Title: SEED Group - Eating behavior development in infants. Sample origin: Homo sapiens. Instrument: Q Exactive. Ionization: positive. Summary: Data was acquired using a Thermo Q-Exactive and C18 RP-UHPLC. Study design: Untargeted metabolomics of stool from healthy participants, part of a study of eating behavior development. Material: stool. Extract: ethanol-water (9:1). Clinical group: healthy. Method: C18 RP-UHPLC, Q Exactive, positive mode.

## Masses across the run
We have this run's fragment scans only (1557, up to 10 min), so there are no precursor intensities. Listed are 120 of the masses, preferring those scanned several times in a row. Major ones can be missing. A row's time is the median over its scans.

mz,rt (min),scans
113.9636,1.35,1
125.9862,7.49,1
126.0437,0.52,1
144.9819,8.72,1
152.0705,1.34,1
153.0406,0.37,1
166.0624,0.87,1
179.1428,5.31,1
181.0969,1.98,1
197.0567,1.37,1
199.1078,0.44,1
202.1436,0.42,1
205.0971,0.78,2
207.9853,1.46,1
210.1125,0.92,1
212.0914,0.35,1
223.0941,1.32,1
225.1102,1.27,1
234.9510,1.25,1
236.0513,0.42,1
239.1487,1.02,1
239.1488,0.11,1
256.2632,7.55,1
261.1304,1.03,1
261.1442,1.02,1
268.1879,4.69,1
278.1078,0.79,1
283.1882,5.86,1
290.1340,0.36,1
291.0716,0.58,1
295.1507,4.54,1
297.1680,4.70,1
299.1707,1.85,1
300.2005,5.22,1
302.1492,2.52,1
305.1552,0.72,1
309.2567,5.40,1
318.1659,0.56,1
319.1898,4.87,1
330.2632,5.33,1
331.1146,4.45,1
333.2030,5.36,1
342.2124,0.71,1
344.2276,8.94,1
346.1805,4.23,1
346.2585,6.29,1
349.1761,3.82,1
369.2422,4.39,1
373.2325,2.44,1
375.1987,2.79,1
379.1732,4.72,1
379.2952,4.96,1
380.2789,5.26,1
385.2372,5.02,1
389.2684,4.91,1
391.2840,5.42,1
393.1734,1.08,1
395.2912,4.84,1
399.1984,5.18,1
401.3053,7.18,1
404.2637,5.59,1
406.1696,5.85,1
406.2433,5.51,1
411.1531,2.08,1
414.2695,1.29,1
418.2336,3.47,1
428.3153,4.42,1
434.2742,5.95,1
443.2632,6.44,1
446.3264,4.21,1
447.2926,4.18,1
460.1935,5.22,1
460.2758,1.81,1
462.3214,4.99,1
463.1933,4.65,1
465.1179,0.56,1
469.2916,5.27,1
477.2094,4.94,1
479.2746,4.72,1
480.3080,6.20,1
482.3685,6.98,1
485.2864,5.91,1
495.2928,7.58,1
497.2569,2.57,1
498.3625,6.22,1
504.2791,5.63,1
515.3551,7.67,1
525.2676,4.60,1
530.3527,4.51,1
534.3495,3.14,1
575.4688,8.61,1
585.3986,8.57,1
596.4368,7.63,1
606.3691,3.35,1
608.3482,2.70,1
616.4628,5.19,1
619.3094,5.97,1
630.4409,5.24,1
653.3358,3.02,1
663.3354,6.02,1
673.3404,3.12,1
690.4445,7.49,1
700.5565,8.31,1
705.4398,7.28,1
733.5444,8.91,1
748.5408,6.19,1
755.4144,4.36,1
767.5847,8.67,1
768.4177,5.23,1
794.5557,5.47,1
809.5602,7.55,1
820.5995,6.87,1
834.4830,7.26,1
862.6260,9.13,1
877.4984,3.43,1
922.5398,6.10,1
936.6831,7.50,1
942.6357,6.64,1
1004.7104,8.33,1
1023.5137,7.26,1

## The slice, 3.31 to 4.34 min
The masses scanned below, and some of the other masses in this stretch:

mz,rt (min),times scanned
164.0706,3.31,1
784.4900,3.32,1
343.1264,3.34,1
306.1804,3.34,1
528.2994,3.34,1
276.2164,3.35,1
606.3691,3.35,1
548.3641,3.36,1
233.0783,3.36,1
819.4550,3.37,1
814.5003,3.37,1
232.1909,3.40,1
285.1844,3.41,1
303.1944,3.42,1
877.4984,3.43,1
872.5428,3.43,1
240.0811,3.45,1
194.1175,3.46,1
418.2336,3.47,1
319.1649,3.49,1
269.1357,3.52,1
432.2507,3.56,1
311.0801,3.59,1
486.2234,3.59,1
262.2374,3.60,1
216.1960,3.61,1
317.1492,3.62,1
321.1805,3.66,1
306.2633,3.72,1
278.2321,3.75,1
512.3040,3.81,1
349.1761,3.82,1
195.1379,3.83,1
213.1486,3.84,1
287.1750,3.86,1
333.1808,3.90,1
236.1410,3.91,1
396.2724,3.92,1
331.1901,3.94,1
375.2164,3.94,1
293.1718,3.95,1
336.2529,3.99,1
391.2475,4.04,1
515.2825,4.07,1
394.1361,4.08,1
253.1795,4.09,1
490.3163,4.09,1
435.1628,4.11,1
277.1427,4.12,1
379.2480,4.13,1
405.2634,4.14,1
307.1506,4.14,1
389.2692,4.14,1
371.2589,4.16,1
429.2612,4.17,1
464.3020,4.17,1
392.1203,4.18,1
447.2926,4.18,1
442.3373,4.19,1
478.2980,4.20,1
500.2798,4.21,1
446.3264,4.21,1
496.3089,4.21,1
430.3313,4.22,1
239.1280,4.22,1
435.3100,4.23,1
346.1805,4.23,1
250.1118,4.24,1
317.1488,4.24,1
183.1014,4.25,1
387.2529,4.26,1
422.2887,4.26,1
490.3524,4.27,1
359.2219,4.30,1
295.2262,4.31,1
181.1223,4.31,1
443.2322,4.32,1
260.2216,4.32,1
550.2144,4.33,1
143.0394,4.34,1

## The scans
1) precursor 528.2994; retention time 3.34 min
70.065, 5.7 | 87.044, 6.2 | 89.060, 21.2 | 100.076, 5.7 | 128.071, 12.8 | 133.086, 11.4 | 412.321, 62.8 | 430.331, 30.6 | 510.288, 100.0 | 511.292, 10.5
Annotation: C27H46NO7S+; most likely C27H45NO7S as [M+H]+. No structure assigned. (p = 0.92)

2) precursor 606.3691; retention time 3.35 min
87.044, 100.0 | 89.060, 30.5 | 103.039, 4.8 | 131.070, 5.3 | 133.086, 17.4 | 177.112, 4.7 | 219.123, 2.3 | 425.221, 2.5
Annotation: C26H56NO14+; most likely C26H52O14 as [M+NH4]+. No structure assigned. (p = 1.00).
Possible structures for C26H52O14 [M+NH4]+ (probability):
  CC(=O)OCCOCCOCCOCCOCCOCCOCCOCCOCCOCCOCCOCCO (in silico): 0.23
  something else: 0.77

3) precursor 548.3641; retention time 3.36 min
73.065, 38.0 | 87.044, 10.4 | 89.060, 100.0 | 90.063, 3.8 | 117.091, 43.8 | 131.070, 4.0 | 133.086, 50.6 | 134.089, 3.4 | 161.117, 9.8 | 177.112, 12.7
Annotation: C24H54NO12+; most likely C24H50O12 as [M+NH4]+. No structure assigned. (p = 0.99).
Possible structures for C24H50O12 [M+NH4]+ (probability):
  CCOCCOCCOCCOCCOCCOCCOCCOCCOCCOCCOCCO (in silico): 0.20
  CCC(O)COCCOCCOCCOCCOCCOCCOCCOCCOCCOCCO: 0.03
  something else: 0.77

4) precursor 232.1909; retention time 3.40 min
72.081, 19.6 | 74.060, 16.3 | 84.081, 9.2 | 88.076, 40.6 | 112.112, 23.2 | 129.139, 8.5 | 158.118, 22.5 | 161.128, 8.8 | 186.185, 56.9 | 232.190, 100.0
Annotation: C12H26NO3+; most likely C12H25NO3 as [M+H]+. No structure assigned. (p = 0.97).
Possible structures for C12H25NO3 [M+H]+ (probability):
  CCCCCCCCNC(C(=O)O)C(C)O: 0.21
  CCCCCCCCN(CCO)CC(=O)O (in silico): 0.08
  CCCCCC(CC)NC(C(=O)O)C(C)O: 0.03
  something else: 0.68

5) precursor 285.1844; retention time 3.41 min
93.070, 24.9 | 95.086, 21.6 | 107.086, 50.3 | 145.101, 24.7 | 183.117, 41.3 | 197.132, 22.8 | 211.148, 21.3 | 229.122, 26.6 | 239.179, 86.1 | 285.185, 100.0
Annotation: The ion is C19H25O2+. (p = 1.00)

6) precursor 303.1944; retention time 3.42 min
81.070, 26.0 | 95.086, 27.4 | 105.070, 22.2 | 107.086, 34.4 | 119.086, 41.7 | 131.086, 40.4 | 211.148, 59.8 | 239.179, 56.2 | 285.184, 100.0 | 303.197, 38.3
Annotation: Precursor loses H2O to 285.184, CH2O2 + H2O to 239.179. By mass alone: 131.086 C10H11+, 119.086 C9H11+, 107.086 C8H11+, 95.086 C7H11+, 81.070 C6H9+.

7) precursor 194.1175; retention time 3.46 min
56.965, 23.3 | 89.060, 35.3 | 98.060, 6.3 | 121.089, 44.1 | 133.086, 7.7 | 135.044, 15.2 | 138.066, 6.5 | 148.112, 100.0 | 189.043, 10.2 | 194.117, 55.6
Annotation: C11H16NO2+; most likely C11H15NO2 as [M+H]+. No structure assigned. (p = 0.98).
Possible structures for C11H15NO2 [M+H]+ (probability):
  2-(2,6-dimethylanilino)propanoic acid, Cc1cccc(C)c1NC(C)C(=O)O: 0.09
  2-(3,5-dimethylanilino)propanoic acid, Cc1cc(C)cc(NC(C)C(=O)O)c1: 0.05
  something else: 0.86

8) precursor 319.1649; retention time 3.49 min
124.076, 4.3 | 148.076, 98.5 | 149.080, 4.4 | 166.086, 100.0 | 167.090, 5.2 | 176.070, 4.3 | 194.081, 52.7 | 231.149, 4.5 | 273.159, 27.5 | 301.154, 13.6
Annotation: The ion is C17H23N2O4+. (p = 1.00)

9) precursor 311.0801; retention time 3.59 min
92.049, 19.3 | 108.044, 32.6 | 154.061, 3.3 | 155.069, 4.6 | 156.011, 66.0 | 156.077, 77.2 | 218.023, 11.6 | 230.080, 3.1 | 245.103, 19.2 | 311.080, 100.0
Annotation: Level 2: Sulfadimethoxine | C12H14N4O4S | [M+H]+ | COc1cc(NS(=O)(=O)c2ccc(N)cc2)nc(OC)n1 Ambiguous: Sulfadoxine (COc1ncnc(NS(=O)(=O)c2ccc(N)cc2)c1OC) fits too.

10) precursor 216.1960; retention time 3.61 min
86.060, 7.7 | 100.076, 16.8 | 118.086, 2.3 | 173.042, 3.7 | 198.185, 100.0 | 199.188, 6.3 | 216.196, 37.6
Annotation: C12H26NO2+; most likely C12H25NO2 as [M+H]+. No structure assigned. (p = 0.98)

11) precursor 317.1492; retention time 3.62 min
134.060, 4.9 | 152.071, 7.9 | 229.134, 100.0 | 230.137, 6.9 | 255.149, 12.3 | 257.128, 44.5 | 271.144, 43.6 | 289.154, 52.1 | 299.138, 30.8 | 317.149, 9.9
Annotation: C17H21N2O4+; most likely C17H20N2O4 as [M+H]+. No structure assigned. (p = 0.86).
Possible structures for C17H20N2O4 [M+H]+ (probability):
  CCC1=C(C)C(=O)NC1=Cc1[nH]c(C=O)c(CCC(=O)O)c1C (in silico): 0.11
  CCC1=C(C)C(=Cc2[nH]c(C=O)c(CCC(=O)O)c2C)NC1=O (in silico): 0.05
  something else: 0.84

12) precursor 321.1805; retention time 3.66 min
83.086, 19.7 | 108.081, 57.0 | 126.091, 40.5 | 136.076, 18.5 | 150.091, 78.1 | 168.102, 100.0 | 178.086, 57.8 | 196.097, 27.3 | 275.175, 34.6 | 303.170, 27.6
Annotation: C17H25N2O4+; most likely C17H24N2O4 as [M+H]+. No structure assigned. (p = 0.91)

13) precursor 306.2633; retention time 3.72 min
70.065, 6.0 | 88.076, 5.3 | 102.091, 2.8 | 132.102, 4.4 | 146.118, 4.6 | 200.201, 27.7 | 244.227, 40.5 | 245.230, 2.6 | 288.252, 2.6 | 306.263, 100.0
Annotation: The ion is C16H36NO4+. (p = 0.99)

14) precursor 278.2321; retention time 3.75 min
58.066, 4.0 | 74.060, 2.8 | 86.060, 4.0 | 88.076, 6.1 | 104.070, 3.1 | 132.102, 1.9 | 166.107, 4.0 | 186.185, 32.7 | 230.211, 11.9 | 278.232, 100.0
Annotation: C14H32NO4+; most likely C14H31NO4 as [M+H]+. No structure assigned. (p = 0.92).
Possible structures for C14H31NO4 [M+H]+ (probability):
  CCCCCCCC[N+]([O-])(CCO)CCOCCO (in silico): 0.18
  3-[2,3-dihydroxypropyl(octyl)amino]propane-1,2-diol, CCCCCCCCN(CC(O)CO)CC(O)CO: 0.04
  something else: 0.78

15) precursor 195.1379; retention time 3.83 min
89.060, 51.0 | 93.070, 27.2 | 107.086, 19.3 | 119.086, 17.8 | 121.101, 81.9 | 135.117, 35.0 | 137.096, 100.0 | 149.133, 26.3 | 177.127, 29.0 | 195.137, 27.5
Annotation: The ion is C12H19O2+. (p = 1.00)

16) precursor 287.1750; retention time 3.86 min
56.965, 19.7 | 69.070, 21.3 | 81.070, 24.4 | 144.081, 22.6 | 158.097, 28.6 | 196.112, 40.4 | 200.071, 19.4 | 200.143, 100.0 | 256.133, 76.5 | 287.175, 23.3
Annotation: Best ion formula, uncertain: C17H23N2O2+. (p = 0.76).
Possible structures for C17H22N2O2 [M+H]+ (probability):
  CNC(Cc1c[nH]c2cccc(CC=C(C)C)c12)C(=O)O: 0.15
  COC(=O)C1Cc2c([nH]c3ccccc23)C(CC(C)C)N1: 0.06
  CNC(Cc1c[nH]c2c(CC=C(C)C)cccc12)C(=O)O (in silico): 0.03
  something else: 0.76

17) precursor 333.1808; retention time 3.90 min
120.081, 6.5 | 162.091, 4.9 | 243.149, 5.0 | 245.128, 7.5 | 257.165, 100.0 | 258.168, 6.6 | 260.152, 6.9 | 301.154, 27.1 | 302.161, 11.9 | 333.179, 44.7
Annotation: C18H25N2O4+; most likely C18H24N2O4 as [M+H]+. No structure assigned. (p = 0.96)

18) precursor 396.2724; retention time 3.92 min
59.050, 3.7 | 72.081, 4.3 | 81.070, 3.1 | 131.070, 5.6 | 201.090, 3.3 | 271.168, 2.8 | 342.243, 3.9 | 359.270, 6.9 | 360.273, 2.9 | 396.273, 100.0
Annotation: By mass alone: 81.070 C6H9+, 72.081 C4H10N+, 59.050 C3H7O+.

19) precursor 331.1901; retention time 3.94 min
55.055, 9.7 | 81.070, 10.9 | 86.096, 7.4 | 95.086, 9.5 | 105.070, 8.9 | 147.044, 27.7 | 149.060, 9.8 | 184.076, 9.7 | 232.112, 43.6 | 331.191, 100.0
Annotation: By mass alone: 105.070 C8H9+, 95.086 C7H11+, 86.096 C5H12N+, 81.070 C6H9+, 55.055 C4H7+.

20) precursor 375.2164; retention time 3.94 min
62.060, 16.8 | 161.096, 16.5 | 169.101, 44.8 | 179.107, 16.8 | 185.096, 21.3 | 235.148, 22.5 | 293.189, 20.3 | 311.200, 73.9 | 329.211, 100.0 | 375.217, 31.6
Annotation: The ion is C22H31O5+. (p = 1.00)

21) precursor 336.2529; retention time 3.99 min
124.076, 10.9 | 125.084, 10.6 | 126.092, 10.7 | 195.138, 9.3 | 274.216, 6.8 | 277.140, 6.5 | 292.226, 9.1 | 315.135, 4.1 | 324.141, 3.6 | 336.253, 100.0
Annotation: Best ion formula, uncertain: C20H34NO3+. (p = 0.62)

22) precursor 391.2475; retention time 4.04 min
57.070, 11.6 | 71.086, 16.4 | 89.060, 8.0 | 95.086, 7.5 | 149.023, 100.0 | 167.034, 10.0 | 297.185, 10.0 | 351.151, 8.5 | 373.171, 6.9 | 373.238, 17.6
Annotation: The ion is C23H35O5+. (p = 1.00)

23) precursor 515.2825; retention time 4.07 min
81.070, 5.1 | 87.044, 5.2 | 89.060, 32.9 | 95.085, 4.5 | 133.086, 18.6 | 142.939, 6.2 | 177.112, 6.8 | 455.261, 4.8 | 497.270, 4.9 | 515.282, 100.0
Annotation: Formula candidates: C21H43N2O12+ 0.17. Precursor loses C2H4O2 to 455.261. By mass alone: 95.085 C7H11+, 89.060 C4H9O2+, 87.044 C4H7O2+, 81.070 C6H9+.

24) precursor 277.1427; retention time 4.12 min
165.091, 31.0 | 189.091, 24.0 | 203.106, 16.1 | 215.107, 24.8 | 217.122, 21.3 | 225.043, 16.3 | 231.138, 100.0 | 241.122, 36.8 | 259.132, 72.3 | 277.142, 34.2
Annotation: C16H21O4+; most likely C16H20O4 as [M+H]+. No structure assigned. (p = 0.82).
Possible structures (probability):
  CC1=C(C)C(=O)C(CCC2(C)CCC(=O)O2)=C(C)C1=O as [M+H]+: 0.21
  CC(=CCC1=C(C)C(=O)C(C)=C(C)C1=O)CCC(=O)O as [M+H]+: 0.16
  Tocopheronic acid, CC1=C(C)C(=O)C(CCC(C)(O)CCC(=O)O)=C(C)C1=O as [M+H-H2O]+: 0.07
  something else: 0.56

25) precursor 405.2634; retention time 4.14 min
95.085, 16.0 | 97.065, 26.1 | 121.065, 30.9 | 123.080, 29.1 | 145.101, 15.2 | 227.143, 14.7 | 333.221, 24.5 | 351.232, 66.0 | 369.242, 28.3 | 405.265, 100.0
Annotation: C24H37O5+; most likely C24H36O5 as [M+H]+. No structure assigned. (p = 0.99).
Possible structures for C24H36O5 [M+H]+ (probability):
  7alpha,12alpha-dihydroxy-3-oxochol-4-en-24-oate, CC(CCC(=O)O)C1CCC2C3C(O)CC4=CC(=O)CCC4(C)C3CC(O)C12C: 0.14
  CC(CCC(=O)O)C1CCC2C3CCC4=CC(=O)CCC4(C)C3C(O)C(O)C12C (in silico): 0.08
  6beta,12alpha-Dihydroxy-3-oxochol-4-en-24-oic Acid, CC(CCC(=O)O)C1CCC2C3CC(O)C4=CC(=O)CCC4(C)C3CC(O)C12C: 0.04
  CC(CCC(=O)O)C1CCC2C3C(O)CC4=CC(=O)CCC4(C)C3(O)CCC12C: 0.04
  something else: 0.70

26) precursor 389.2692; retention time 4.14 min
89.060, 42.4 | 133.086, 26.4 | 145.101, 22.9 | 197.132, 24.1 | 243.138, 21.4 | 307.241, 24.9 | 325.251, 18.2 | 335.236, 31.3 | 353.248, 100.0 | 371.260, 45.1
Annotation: The ion is C24H37O4+. (p = 1.00). Class: Steroids and steroid derivatives.
Possible structures (probability):
  3,12-Diketocholanic acid, CC(CCC(=O)O)C1CCC2C3CCC4CC(=O)CCC4(C)C3CC(=O)C12C as [M+H]+: 0.28
  7,12-Dioxo-5beta-cholan-24-oic acid, CC(CCC(=O)O)C1CCC2C3C(=O)CC4CCCCC4(C)C3CC(=O)C12C as [M+H]+: 0.04
  3-alpha-7-beta-12-keto, CC(CCC(=O)O)C1CCC2C3C(O)CC4CC(O)CCC4(C)C3CC(=O)C12C as [M+H-H2O]+: 0.04
  something else: 0.64

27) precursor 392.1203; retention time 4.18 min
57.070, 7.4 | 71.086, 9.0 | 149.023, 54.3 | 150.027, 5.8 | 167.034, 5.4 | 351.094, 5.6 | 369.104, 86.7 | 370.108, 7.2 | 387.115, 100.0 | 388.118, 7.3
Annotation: By mass alone: 71.086 C5H11+, 57.070 C4H9+.

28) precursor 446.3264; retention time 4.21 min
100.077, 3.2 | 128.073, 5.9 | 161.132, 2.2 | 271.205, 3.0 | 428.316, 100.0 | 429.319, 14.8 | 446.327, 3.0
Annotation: The ion is C27H44NO4+. (p = 1.00)

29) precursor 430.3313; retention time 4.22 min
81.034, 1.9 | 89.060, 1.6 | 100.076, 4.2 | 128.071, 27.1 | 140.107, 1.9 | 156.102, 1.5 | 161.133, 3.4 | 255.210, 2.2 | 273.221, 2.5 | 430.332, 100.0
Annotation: The ion is C27H44NO3+. (p = 1.00)

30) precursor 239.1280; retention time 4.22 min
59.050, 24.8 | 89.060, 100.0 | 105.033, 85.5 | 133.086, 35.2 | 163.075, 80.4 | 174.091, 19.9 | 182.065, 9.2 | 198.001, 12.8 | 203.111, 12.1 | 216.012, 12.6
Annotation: C13H19O4+; most likely C13H18O4 as [M+H]+. No structure assigned. (p = 0.95) Class: Benzene and substituted derivatives.

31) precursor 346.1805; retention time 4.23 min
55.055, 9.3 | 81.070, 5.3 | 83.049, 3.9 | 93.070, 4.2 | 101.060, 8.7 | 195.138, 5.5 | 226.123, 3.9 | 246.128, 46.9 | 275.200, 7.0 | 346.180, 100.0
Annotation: Formula candidates: C23H24NO2+ 0.61. Top candidate: [M+H]+ of C23H23NO2. By mass alone: 101.060 C5H9O2+, 93.070 C7H9+, 83.049 C5H7O+, 81.070 C6H9+, 55.055 C4H7+.

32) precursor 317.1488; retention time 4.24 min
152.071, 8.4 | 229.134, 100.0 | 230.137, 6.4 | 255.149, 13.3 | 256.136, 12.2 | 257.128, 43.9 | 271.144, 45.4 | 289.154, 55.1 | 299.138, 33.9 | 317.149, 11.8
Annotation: C17H21N2O4+; most likely C17H20N2O4 as [M+H]+. No structure assigned. (p = 0.85).
Possible structures for C17H20N2O4 [M+H]+ (probability):
  CCC1=C(C)C(=O)NC1=Cc1[nH]c(C=O)c(CCC(=O)O)c1C (in silico): 0.11
  CCC1=C(C)C(=Cc2[nH]c(C=O)c(CCC(=O)O)c2C)NC1=O (in silico): 0.05
  something else: 0.84

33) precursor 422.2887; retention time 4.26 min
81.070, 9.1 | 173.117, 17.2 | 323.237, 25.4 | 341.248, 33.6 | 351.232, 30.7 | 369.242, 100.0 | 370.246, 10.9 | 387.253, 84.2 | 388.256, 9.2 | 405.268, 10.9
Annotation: C24H40NO5+; most likely C24H36O5 as [M+NH4]+. No structure assigned. (p = 0.99) Class: Steroids and steroid derivatives.

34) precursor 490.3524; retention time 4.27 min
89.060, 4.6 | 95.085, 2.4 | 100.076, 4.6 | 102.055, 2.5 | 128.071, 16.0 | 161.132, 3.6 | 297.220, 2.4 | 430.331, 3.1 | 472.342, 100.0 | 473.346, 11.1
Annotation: The ion is C29H48NO5+. (p = 0.99)

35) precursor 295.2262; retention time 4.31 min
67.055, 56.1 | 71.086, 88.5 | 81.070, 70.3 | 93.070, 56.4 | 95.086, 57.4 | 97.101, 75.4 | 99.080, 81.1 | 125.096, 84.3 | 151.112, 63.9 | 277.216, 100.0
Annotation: Lipid FA 18:3;O (C18H30O3, [M+H]+), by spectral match.

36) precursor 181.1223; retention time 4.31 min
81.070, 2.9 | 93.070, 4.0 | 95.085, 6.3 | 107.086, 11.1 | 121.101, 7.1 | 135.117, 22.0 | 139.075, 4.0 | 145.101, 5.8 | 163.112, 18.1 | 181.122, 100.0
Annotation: [M+H]+, C11H16O2, CC1(C)CCCC2(C)OC(=O)C=C12, Dihydroactinidiolide [level 2]

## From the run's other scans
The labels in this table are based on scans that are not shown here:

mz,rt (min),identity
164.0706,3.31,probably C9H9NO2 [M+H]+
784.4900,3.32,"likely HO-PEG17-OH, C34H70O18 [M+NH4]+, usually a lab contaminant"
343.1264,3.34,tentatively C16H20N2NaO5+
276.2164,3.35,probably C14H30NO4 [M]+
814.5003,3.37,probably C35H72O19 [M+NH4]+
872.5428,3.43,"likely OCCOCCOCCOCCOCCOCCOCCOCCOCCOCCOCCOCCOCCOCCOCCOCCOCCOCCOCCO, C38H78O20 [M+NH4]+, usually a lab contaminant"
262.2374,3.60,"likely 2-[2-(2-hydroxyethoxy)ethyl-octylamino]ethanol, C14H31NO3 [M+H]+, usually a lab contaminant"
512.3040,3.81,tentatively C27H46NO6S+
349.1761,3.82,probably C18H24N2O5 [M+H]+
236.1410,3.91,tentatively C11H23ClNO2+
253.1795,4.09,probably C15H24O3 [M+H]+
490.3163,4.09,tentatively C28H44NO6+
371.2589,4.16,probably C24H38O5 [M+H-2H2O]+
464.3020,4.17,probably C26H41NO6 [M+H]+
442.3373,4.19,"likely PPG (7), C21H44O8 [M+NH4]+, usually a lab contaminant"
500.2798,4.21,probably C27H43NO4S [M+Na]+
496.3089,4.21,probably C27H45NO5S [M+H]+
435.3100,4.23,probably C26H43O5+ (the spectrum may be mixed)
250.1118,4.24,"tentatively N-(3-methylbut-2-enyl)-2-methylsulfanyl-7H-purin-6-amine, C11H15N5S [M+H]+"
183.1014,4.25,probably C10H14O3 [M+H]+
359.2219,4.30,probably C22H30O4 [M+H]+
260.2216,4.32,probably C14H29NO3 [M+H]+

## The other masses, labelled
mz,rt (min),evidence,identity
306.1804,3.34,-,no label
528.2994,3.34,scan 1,probably C27H45NO7S [M+H]+
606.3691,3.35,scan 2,probably C26H52O14 [M+NH4]+
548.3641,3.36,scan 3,probably C24H50O12 [M+NH4]+
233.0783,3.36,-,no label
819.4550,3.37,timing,probably [M+Na]+ of the molecule that gives 814.5003 (C35H72O19)
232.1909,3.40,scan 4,probably C12H25NO3 [M+H]+
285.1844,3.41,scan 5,C19H25O2+
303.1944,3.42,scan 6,no label
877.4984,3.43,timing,"probably [M+Na]+ of the molecule that gives 872.5428 (C38H78O20), usually a lab contaminant"
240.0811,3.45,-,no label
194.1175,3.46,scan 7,probably C11H15NO2 [M+H]+
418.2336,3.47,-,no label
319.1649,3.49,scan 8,C17H23N2O4+
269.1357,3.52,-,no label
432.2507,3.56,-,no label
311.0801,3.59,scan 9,"putatively Sulfadimethoxine or an isomer, C12H14N4O4S [M+H]+, often an added standard"
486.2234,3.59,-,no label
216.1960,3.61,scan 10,probably C12H25NO2 [M+H]+
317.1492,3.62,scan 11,probably C17H20N2O4 [M+H]+
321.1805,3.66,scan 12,probably C17H24N2O4 [M+H]+
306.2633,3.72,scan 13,C16H36NO4+
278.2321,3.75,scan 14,probably C14H31NO4 [M+H]+
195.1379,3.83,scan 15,C12H19O2+
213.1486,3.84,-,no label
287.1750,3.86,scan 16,tentatively C17H23N2O2+
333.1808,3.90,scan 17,probably C18H24N2O4 [M+H]+
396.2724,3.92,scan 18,no label
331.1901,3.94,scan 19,no label
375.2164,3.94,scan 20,C22H31O5+
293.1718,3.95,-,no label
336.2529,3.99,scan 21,tentatively C20H34NO3+
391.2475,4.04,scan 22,C23H35O5+
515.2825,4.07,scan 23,no label
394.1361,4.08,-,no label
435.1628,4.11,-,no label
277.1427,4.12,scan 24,probably C16H20O4 [M+H]+
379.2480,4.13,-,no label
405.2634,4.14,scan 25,probably C24H36O5 [M+H]+
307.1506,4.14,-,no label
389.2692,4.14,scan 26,C24H37O4+
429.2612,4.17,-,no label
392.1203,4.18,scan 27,no label
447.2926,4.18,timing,"probably [M+Na]+ of the molecule that gives 442.3373 (likely PPG (7)), usually a lab contaminant"
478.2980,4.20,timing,probably [M+H]+ of the molecule that gives 500.2798 (C27H43NO4S)
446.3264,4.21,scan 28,C27H44NO4+
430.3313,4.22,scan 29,C27H44NO3+
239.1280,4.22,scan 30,probably C13H18O4 [M+H]+
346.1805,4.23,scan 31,no label
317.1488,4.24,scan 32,probably C17H20N2O4 [M+H]+
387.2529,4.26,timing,probably [M+H-H2O]+ of the molecule that gives 422.2887 (C24H36O5)
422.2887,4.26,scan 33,probably C24H36O5 [M+NH4]+
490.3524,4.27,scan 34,C29H48NO5+
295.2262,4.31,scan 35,"putatively FA 18:3;O, C18H30O3 [M+H]+"
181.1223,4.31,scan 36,"putatively Dihydroactinidiolide, C11H16O2 [M+H]+"
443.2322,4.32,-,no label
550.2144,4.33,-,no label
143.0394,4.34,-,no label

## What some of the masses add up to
- At 3.37 min, 2 masses probably come from one molecule, C35H72O19: 814.5003 [M+NH4]+ and 819.4550 [M+Na]+.
- At 3.43 min, 2 masses probably come from one molecule, likely OCCOCCOCCOCCOCCOCCOCCOCCOCCOCCOCCOCCOCCOCCOCCOCCOCCOCCOCCO (C38H78O20), usually a lab contaminant: 872.5428 [M+NH4]+ and 877.4984 [M+Na]+.
- At 4.19 min, 2 masses probably come from one molecule, likely PPG (7) (C21H44O8), usually a lab contaminant: 442.3373 [M+NH4]+ and 447.2926 [M+Na]+.
- At 4.21 min, 2 masses probably come from one molecule, C27H43NO4S: 500.2798 [M+Na]+ and 478.2980 [M+H]+.
- At 4.26 min, 2 masses probably come from one molecule, C24H36O5: 422.2887 [M+NH4]+ and 387.2529 [M+H-H2O]+.